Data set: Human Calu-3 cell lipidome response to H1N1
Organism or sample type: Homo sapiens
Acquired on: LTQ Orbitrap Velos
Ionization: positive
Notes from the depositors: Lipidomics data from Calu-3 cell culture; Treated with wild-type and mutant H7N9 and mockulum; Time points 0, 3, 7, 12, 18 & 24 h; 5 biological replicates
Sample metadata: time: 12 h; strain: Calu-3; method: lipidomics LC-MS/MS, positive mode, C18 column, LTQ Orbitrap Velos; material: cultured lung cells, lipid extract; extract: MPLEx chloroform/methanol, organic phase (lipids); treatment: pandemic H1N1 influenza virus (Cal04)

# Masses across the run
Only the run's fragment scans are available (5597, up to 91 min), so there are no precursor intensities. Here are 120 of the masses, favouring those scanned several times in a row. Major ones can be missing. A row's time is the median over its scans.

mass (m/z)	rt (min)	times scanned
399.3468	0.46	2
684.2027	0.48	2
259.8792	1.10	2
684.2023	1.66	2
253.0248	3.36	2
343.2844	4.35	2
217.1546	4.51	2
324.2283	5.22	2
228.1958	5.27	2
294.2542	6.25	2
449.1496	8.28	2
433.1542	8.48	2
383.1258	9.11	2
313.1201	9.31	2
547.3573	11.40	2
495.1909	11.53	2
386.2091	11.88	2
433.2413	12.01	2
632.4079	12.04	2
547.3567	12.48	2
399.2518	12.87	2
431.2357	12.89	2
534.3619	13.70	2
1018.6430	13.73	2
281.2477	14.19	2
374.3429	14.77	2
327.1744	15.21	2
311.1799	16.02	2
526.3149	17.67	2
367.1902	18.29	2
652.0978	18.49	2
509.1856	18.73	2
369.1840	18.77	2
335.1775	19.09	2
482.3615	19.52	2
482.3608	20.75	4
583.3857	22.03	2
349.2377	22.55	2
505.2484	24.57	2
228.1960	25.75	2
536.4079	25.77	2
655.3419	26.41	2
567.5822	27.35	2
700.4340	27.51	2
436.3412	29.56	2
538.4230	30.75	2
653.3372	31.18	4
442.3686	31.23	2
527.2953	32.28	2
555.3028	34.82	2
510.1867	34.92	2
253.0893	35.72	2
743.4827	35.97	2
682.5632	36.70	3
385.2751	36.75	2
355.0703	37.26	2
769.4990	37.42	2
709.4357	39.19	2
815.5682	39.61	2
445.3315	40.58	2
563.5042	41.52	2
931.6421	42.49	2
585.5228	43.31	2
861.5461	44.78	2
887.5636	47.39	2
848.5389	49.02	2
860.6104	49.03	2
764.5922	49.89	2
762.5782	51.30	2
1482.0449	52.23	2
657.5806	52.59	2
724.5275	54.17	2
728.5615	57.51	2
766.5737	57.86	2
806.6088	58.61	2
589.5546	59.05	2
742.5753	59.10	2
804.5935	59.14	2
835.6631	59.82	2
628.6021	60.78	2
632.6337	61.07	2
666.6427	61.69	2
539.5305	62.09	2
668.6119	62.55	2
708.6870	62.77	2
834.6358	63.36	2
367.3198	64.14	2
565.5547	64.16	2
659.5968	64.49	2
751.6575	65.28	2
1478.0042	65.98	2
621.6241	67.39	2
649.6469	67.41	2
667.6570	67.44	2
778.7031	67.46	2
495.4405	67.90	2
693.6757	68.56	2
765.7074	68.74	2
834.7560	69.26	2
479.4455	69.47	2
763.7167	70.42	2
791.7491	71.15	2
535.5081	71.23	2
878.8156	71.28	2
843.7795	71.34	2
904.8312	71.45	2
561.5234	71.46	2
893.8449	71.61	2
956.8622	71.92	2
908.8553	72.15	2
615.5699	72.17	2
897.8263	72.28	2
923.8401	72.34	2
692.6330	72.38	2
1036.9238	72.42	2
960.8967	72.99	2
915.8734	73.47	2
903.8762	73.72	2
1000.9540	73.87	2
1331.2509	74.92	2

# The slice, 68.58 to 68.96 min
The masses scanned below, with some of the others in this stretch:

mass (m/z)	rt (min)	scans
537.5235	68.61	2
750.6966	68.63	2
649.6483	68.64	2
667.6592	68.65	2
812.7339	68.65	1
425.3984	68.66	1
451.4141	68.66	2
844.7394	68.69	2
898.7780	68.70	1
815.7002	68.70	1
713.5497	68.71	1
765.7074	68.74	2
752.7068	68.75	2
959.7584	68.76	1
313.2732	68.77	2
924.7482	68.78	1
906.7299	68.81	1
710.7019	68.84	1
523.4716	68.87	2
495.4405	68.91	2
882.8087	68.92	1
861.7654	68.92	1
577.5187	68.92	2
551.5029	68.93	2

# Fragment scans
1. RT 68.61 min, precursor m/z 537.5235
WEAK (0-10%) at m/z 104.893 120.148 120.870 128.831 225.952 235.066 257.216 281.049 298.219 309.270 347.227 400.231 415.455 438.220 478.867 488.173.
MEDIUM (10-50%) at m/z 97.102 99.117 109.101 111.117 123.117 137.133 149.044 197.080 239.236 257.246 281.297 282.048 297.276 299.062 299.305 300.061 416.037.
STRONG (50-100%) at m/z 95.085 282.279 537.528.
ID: By mass alone: 123.117 C9H15+, 109.101 C8H13+, 99.117 C7H15+, 97.102 C7H13+, 95.085 C7H11+.

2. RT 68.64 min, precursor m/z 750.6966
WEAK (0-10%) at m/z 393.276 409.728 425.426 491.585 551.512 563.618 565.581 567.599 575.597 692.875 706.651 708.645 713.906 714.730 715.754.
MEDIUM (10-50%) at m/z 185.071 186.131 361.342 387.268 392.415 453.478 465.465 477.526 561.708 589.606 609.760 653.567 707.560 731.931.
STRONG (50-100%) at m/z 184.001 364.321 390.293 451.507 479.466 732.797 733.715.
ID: Peaks explained: 465.465 C31H61O2+, 364.321 C23H42NO2+. Tentative composition C47H92NO5+.

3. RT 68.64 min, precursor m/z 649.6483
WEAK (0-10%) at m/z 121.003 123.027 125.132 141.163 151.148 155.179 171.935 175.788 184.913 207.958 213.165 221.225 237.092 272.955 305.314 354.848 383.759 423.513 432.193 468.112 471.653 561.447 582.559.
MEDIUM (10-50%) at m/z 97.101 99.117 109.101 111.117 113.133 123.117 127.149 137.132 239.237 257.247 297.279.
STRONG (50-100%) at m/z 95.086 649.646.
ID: Formula candidates: C43H85O3+ 0.77. If right, neutral C43H84O3, [M+H]+. By mass alone: 123.117 C9H15+, 109.101 C8H13+, 99.117 C7H15+, 97.101 C7H13+, 95.086 C7H11+.

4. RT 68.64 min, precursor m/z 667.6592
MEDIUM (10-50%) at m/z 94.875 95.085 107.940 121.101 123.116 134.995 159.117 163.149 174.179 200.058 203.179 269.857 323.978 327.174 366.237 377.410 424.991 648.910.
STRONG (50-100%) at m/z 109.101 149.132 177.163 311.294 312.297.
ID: By mass alone: 149.132 C11H17+, 123.116 C9H15+, 121.101 C9H13+, 109.101 C8H13+, 95.085 C7H11+.

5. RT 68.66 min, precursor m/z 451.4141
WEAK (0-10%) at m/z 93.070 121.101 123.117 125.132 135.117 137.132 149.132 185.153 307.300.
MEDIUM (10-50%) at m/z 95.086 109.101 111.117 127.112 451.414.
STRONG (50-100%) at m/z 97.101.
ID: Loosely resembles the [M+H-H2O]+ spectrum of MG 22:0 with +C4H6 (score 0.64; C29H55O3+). Formula candidates: C29H55O3+ 0.83. By mass alone: 125.132 C9H17+, 111.117 C8H15+, 109.101 C8H13+, 97.101 C7H13+, 95.086 C7H11+.

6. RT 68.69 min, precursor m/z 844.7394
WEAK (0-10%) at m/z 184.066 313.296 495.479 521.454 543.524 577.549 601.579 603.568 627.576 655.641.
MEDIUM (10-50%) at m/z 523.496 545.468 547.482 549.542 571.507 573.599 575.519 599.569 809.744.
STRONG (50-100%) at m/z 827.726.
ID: Fragment formulas: 573.599 C40H77O+, 549.542 C40H69+. Tentative composition C53H98NO6+.

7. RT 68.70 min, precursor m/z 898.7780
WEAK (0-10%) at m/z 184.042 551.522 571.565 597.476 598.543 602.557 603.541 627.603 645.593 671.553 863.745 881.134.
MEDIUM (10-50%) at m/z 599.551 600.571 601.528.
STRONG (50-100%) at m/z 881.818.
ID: Tentative composition C57H102NO6+. What was isolated is the M+2 isotope of that ion.

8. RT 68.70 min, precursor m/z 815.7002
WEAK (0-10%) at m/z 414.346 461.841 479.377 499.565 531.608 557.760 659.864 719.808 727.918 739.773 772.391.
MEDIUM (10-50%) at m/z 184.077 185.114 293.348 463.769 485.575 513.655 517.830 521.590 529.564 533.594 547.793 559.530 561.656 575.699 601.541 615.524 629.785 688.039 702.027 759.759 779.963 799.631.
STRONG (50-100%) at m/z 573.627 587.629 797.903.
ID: Tentative composition C47H96N2O6P+.

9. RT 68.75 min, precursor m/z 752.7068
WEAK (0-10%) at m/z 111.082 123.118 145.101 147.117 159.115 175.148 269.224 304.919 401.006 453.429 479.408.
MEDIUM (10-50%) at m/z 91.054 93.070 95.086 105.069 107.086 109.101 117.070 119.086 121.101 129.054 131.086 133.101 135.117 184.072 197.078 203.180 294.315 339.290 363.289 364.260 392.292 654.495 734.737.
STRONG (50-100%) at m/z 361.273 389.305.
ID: By mass alone: 121.101 C9H13+, 119.086 C9H11+, 107.086 C8H11+, 105.069 C8H9+, 95.086 C7H11+.

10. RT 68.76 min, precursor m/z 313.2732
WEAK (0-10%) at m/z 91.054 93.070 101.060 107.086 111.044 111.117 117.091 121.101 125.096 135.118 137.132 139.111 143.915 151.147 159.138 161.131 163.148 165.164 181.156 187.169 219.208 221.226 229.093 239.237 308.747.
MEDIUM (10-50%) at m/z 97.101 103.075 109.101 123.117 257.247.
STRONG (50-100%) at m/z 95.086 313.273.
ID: Fragment formulas: 257.247 C16H33O2+, 109.101 C8H13+, 97.101 C7H13+, 95.086 C7H11+. Probably MG 16:0, C19H38O4, as [M+H-H2O]+.

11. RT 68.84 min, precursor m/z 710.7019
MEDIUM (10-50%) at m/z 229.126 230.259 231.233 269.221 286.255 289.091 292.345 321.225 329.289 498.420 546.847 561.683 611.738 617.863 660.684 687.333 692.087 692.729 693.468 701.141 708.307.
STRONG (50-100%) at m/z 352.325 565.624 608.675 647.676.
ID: Tentative composition C45H92NO4+. This scan alone may not settle the call.

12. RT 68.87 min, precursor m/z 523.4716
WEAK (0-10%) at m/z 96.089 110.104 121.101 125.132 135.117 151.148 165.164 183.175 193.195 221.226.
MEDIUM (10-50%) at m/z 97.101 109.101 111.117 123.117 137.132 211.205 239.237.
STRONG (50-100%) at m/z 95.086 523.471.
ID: Tentative composition C33H63O4+.

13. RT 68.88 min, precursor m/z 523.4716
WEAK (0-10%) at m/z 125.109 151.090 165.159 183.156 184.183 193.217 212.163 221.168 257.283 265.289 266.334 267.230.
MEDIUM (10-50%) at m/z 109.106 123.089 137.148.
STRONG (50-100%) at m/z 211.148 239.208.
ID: Composition C33H63O4+; not identified further. This scan alone may not settle the call.

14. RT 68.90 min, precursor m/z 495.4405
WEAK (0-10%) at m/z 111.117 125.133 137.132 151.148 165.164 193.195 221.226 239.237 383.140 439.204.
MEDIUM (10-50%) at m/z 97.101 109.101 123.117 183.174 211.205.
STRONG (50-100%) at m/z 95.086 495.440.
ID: Tentative composition C31H59O4+.

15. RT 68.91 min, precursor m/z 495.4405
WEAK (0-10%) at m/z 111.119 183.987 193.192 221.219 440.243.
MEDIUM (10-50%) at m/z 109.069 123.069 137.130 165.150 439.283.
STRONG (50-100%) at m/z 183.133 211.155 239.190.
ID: Composition C31H59O4+; not identified further. This scan alone may not settle the call.

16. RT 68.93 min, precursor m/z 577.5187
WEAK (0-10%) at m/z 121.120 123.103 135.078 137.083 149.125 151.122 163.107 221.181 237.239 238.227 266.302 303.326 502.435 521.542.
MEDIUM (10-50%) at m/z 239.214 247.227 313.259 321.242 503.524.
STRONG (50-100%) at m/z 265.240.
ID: Composition C37H69O4+; not identified further. This scan alone may not settle the call.

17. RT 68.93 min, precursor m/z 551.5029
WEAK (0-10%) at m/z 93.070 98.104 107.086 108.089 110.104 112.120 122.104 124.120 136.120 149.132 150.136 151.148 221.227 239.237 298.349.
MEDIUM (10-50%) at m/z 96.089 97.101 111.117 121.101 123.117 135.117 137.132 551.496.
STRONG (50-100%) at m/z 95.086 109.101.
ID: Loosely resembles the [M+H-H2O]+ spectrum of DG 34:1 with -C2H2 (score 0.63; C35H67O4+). Formula candidates: C35H67O4+ 0.55. By mass alone: 123.117 C9H15+, 121.101 C9H13+, 109.101 C8H13+, 97.101 C7H13+, 95.086 C7H11+.

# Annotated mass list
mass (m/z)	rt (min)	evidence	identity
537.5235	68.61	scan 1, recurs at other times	no label (perhaps background, or a peak's tail)
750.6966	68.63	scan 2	tentatively C47H92NO5+
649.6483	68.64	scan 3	no label
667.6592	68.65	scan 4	no label
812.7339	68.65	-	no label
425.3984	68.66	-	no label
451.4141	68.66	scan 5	no label
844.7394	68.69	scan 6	tentatively C53H98NO6+
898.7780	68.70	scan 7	perhaps an isotope peak of C57H102NO6+
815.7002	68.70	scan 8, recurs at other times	tentatively C47H96N2O6P+ (perhaps background, or a peak's tail)
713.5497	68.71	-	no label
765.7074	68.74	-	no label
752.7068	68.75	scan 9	no label
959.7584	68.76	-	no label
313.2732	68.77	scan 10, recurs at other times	likely MG 16:0, C19H38O4 [M+H-H2O]+ (perhaps background, or a peak's tail)
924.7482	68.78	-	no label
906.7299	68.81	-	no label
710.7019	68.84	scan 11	tentatively C45H92NO4+
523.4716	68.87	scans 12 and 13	tentatively C33H63O4+
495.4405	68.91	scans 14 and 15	tentatively C31H59O4+
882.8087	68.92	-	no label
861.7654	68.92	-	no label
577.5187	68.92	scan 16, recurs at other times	probably C37H69O4+ (perhaps background, or a peak's tail)
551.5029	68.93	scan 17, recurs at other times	no label (perhaps background, or a peak's tail)